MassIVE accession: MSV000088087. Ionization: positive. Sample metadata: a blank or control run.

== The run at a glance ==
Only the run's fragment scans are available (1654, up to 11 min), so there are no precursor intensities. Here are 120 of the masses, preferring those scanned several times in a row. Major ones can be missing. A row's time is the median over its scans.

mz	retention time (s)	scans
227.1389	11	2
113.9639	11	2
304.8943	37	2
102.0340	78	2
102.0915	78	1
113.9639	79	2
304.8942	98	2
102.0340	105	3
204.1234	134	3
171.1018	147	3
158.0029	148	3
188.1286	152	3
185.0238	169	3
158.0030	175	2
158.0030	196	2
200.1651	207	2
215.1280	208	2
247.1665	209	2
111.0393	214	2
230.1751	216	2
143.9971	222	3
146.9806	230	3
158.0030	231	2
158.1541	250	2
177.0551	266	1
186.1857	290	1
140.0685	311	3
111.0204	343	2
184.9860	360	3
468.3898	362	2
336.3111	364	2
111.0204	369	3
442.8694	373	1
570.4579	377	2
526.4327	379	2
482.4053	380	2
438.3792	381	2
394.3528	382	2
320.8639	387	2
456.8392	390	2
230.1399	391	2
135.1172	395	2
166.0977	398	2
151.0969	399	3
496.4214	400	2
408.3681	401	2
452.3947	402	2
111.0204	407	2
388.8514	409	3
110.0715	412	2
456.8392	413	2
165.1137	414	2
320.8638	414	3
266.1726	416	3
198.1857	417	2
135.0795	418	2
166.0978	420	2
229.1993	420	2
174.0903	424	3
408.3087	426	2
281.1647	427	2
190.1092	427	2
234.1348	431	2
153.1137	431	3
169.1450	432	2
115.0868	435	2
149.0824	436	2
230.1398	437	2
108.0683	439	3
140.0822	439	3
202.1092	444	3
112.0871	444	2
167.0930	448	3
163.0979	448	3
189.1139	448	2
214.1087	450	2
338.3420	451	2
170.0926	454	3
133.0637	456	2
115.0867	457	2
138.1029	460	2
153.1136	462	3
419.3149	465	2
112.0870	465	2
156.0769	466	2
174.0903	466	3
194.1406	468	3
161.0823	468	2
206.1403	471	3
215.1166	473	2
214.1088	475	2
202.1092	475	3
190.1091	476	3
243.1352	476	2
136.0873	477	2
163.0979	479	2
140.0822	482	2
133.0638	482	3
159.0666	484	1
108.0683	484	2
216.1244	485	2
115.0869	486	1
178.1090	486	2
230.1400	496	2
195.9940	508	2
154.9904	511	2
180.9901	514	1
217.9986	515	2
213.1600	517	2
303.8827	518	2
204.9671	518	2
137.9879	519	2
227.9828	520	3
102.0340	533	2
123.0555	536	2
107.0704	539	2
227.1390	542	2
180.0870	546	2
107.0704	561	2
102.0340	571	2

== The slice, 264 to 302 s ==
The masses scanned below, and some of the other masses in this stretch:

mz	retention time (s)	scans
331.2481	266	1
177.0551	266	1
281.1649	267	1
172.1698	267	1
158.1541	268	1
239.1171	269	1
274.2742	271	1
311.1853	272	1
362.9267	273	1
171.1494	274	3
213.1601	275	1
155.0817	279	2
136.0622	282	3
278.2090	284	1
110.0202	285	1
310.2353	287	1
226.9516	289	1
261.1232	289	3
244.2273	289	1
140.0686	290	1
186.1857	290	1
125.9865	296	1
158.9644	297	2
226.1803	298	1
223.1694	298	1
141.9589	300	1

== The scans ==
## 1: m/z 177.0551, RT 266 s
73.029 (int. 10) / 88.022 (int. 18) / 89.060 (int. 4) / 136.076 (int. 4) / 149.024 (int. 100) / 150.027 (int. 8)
Tentative composition C10H9O3+. Possibly formed in the source. Confidence 0.89.
Fragment ions:
  73.029 C3H5O2+
  149.024 C8H5O3+ (loss of C2H4)

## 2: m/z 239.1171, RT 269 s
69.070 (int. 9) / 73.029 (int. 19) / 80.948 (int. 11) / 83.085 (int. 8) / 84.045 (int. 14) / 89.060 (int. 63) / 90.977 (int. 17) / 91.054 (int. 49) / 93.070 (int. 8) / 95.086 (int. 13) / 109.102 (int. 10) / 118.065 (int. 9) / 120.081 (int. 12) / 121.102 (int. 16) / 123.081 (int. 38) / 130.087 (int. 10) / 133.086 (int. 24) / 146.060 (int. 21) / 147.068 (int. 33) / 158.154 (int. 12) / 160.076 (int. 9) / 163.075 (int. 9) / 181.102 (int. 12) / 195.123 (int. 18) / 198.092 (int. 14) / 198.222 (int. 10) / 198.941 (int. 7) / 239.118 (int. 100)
Tentative composition C15H15N2O+. This scan alone may not settle the call.

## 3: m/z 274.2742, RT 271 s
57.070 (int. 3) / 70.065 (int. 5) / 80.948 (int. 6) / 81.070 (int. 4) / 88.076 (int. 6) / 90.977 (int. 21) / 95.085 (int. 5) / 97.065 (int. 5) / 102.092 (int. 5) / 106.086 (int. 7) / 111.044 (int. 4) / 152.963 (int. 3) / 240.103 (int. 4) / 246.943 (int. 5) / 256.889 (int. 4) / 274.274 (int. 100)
The ion is C16H36NO2+.

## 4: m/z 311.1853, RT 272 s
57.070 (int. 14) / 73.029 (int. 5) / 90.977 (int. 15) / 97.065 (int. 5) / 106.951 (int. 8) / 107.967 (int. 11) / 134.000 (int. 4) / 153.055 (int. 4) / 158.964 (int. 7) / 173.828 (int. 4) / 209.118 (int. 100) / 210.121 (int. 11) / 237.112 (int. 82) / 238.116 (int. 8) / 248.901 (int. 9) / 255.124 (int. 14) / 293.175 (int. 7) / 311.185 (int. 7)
C17H27O5+; most likely C17H26O5 as [M+H]+. No structure assigned. Confidence 0.79.
Fragment ions:
  57.070 C4H9+
  73.029 C3H5O2+
  97.065 C6H9O+
  153.055 C8H9O3+
  209.118 C12H17O3+
  237.112 C13H17O4+ (loss of C4H10O)
  255.124 C13H19O5+ (loss of C4H8)
  293.175 C17H25O4+ (loss of H2O)
  311.185 C17H27O5+ precursor

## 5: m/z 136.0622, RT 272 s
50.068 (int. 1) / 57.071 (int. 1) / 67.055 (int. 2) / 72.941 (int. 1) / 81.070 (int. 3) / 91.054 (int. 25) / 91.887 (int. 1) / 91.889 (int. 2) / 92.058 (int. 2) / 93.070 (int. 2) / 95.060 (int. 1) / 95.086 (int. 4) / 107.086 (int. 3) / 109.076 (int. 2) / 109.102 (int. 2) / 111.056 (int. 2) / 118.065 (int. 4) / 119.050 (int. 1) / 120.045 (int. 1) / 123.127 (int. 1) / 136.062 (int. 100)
Tentative composition C5H6N5+.

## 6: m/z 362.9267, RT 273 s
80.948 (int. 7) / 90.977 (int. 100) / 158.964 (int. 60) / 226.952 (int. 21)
Reads as salt cluster ion. Confidence 0.94.

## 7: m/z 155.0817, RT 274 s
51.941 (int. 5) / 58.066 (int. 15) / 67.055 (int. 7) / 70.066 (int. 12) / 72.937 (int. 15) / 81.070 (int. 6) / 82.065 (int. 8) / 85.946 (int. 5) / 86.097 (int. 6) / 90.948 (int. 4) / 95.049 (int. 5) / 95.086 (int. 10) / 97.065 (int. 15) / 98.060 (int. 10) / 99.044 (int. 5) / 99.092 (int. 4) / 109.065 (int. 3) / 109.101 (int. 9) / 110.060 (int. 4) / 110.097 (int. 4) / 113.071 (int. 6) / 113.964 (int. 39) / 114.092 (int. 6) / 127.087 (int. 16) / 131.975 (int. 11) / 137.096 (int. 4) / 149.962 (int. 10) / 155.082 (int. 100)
C7H11N2O2+; most likely C7H10N2O2 as [M+H]+. No structure assigned.

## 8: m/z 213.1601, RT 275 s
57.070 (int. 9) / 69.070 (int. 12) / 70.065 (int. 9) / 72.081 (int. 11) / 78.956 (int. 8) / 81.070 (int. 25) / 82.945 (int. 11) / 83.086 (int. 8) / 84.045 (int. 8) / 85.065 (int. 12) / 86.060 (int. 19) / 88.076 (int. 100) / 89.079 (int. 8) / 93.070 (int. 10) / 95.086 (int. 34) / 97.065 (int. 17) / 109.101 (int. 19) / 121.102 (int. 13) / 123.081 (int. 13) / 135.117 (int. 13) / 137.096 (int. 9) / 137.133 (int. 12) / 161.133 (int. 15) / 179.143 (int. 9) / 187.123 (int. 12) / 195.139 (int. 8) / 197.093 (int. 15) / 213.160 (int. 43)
Tentative composition C11H21N2O2+. Another ion of the same compound would help confirm this. Confidence 0.68.
Fragment ions:
  57.070 C4H9+
  69.070 C5H9+
  70.065 C4H8N+
  72.081 C4H10N+
  81.070 C6H9+
  83.086 C6H11+
  84.045 C4H6NO+
  85.065 C5H9O+
  86.060 C4H8NO+
  88.076 C4H10NO+
  93.070 C7H9+
  95.086 C7H11+
  97.065 C6H9O+
  109.101 C8H13+
  121.102 C9H13+ (loss of C2H8N2O2)
  123.081 C8H11O+ (loss of C3H10N2O)
  135.117 C10H15+ (loss of CH6N2O2)
  137.096 C9H13O+ (loss of C2H8N2O)
  137.133 C10H17+ (loss of CH4N2O2)
  213.160 C11H21N2O2+ precursor

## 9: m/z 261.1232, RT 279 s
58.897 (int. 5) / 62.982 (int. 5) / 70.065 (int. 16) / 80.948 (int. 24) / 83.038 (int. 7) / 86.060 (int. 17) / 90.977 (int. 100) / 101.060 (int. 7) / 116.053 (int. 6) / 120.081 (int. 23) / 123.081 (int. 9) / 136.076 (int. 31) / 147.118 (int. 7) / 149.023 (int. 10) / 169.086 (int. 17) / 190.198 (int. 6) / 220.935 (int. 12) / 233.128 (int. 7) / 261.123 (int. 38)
The ion is C14H17N2O3+.

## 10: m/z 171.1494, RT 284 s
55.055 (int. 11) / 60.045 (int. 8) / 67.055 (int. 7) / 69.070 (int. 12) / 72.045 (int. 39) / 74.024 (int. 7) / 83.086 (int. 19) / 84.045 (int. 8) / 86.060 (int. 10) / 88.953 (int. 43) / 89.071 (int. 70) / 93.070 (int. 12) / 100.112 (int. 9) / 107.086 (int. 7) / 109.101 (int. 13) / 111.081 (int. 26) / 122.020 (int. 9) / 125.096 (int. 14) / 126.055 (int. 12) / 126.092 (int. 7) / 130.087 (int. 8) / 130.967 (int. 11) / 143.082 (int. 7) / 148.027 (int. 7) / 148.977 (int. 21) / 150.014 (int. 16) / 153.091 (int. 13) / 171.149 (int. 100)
C9H19N2O+; most likely C9H18N2O as [M+H]+. No structure assigned. Confidence 0.78.
Fragment ions:
  55.055 C4H7+
  60.045 C2H6NO+
  67.055 C5H7+
  69.070 C5H9+
  72.045 C3H6NO+ (loss of C6H13N)
  83.086 C6H11+ (loss of C3H8N2O)
  84.045 C4H6NO+ (loss of C5H13N)
  86.060 C4H8NO+ (loss of C5H11N)
  89.071 C3H9N2O+ (loss of C6H10)
  93.070 C7H9+
  100.112 C6H14N+ (loss of C3H5NO)
  107.086 C8H11+
  109.101 C8H13+ (loss of CH6N2O)
  111.081 C7H11O+ (loss of C2H8N2)
  125.096 C8H13O+ (loss of CH6N2)
  126.092 C7H12NO+ (loss of C2H7N)
  171.149 C9H19N2O+ precursor

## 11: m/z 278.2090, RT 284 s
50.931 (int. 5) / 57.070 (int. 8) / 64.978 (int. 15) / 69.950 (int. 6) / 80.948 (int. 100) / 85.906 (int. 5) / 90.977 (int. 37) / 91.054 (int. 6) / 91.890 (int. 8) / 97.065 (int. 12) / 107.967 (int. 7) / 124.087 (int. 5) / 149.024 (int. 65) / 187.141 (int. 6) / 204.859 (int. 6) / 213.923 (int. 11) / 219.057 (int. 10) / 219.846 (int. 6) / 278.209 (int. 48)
The ion is C15H29NNaO2+. Another ion of the same compound would help confirm this. Much of the strong signal is not assigned to this ion.

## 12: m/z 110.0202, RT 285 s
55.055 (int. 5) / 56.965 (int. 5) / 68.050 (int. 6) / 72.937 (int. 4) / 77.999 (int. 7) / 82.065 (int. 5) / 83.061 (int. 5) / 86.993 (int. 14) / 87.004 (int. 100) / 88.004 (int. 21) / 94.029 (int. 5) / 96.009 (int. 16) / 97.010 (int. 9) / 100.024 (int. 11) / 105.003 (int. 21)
Reads as inorganic or metal-containing ion. Confidence 0.91.

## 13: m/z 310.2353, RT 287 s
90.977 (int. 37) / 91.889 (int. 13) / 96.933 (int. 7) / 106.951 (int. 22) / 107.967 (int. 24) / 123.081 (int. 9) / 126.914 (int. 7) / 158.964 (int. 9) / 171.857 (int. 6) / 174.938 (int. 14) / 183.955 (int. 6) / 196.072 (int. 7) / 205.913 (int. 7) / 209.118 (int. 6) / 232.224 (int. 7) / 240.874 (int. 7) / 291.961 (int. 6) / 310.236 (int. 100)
The ion is C16H33NNaO3+. Another ion of the same compound would help confirm this. Much of the strong signal is not assigned to this ion.

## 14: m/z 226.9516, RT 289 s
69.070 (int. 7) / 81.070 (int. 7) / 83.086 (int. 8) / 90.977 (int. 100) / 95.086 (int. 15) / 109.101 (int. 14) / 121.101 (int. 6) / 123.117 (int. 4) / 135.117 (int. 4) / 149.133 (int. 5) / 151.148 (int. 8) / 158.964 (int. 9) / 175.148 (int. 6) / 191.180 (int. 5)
Reads as salt cluster ion. Confidence 0.97.

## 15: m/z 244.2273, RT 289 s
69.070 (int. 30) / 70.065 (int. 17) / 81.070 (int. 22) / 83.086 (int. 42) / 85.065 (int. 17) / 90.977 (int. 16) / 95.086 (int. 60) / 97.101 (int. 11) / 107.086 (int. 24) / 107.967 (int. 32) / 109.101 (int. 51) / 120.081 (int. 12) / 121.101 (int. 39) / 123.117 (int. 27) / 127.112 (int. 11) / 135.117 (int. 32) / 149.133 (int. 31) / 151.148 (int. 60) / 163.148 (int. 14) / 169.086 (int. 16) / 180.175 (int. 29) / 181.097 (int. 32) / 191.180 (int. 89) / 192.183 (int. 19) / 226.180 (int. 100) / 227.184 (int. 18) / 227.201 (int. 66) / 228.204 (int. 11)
The ion is C14H30NO2+. Confidence 1.00.
Fragment ions:
  69.070 C5H9+
  81.070 C6H9+
  83.086 C6H11+
  85.065 C5H9O+
  95.086 C7H11+
  97.101 C7H13+
  107.086 C8H11+
  109.101 C8H13+
  121.101 C9H13+
  123.117 C9H15+
  127.112 C8H15O+
  149.133 C11H17+
  151.148 C11H19+
  163.148 C12H19+
  180.175 C12H22N+
  191.180 C14H23+ (loss of 2 H2O + NH3)
  227.201 C14H27O2+ (loss of NH3)

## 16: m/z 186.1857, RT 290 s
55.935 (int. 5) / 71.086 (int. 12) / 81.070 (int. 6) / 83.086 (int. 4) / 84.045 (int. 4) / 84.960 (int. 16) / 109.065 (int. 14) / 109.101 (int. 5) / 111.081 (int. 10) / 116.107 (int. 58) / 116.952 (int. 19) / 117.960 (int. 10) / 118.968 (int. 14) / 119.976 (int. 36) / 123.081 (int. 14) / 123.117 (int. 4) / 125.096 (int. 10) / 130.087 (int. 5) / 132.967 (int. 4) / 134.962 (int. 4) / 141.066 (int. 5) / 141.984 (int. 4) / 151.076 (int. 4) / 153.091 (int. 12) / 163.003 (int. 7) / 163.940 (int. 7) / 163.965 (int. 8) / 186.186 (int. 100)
C11H24NO+; most likely C11H23NO as [M+H]+. No structure assigned.

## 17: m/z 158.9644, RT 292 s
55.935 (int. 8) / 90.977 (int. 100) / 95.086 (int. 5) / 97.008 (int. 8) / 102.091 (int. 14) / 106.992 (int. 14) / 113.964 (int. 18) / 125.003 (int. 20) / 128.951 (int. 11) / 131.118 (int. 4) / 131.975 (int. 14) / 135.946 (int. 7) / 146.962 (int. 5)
No annotation.

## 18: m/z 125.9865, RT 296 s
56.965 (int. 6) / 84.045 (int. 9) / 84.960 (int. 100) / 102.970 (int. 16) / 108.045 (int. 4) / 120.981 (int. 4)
Probably not a sample metabolite as such: calcium adduct ion, CaC3H4NO2+. Confidence 0.65.

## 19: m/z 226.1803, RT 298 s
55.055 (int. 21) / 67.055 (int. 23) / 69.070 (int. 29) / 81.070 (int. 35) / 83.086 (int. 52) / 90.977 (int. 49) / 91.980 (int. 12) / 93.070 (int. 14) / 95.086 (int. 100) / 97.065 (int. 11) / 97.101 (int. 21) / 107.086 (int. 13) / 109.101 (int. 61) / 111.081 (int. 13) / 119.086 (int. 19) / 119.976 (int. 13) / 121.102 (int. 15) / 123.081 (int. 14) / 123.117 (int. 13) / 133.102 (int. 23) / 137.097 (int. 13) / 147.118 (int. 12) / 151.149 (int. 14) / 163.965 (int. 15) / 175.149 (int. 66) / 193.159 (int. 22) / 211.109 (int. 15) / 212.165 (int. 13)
Tentative composition C13H24NO2+. Confidence 0.85.
Fragment ions:
  55.055 C4H7+
  67.055 C5H7+
  69.070 C5H9+
  81.070 C6H9+
  83.086 C6H11+
  93.070 C7H9+
  95.086 C7H11+
  97.065 C6H9O+
  97.101 C7H13+
  107.086 C8H11+
  109.101 C8H13+
  111.081 C7H11O+
  119.086 C9H11+
  121.102 C9H13+
  123.081 C8H11O+
  123.117 C9H15+
  133.102 C10H13+
  137.097 C9H13O+ (loss of C4H11NO)
  147.118 C11H15+
  151.149 C11H19+ (loss of C2H5NO2)
  212.165 C12H22NO2+ (loss of CH2)

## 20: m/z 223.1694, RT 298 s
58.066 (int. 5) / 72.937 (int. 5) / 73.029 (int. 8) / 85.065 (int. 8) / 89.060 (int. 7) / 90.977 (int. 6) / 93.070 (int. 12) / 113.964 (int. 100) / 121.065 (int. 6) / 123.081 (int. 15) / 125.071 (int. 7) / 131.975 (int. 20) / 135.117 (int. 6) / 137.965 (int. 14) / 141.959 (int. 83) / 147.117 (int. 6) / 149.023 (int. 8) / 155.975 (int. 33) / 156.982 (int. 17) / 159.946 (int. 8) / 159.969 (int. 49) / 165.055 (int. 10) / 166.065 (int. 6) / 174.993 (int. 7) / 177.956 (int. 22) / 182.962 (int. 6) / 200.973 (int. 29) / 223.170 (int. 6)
C14H23O2+; most likely C14H22O2 as [M+H]+. No structure assigned. Much of the strong signal is not assigned to this ion.

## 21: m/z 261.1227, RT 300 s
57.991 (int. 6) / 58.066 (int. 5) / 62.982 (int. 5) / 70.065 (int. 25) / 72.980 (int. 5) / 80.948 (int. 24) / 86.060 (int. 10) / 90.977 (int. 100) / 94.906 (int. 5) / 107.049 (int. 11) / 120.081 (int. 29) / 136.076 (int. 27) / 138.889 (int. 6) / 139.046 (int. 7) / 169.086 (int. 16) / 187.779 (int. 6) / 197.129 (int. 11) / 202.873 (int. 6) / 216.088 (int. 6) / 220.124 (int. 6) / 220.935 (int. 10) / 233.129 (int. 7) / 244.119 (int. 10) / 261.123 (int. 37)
Low-mass fragments fit 136.076 C8H10NO+, 120.081 C8H10N+, 107.049 C7H7O+, 86.060 C4H8NO+, 70.065 C4H8N+, 58.066 C3H8N+.

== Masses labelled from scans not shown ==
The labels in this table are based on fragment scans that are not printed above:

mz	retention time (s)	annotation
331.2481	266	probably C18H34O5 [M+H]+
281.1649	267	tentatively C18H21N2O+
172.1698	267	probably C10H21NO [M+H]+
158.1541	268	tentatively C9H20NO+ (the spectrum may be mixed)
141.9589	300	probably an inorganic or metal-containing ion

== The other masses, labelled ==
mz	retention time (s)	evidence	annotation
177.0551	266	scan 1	tentatively C10H9O3+
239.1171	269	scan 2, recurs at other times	tentatively C15H15N2O+ (perhaps background, or a peak's tail)
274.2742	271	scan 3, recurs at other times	probably C16H36NO2+ (perhaps background, or a peak's tail)
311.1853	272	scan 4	probably C17H26O5 [M+H]+
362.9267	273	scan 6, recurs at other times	probably a salt cluster ion (perhaps background, or a peak's tail)
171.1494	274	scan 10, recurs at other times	probably C9H18N2O [M+H]+ (perhaps background, or a peak's tail)
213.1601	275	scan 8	tentatively C11H21N2O2+
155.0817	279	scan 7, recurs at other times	probably C7H10N2O2 [M+H]+ (perhaps background, or a peak's tail)
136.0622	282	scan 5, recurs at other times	tentatively C5H6N5+ (perhaps background, or a peak's tail)
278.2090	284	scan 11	probably C15H29NNaO2+ (the spectrum may be mixed)
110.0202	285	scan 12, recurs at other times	probably an inorganic or metal-containing ion (perhaps background, or a peak's tail)
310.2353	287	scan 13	probably C16H33NNaO3+ (the spectrum may be mixed)
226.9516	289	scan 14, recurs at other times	probably a salt cluster ion (perhaps background, or a peak's tail)
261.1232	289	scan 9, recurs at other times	probably C14H17N2O3+ (perhaps background, or a peak's tail)
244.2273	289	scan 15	C14H30NO2+
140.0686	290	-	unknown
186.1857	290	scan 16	probably C11H23NO [M+H]+
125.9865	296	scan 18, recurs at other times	probably a calcium adduct ion (perhaps background, or a peak's tail)
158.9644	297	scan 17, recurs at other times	unknown (perhaps background, or a peak's tail)
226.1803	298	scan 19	tentatively C13H24NO2+
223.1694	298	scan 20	probably C14H22O2 [M+H]+ (the spectrum may be mixed)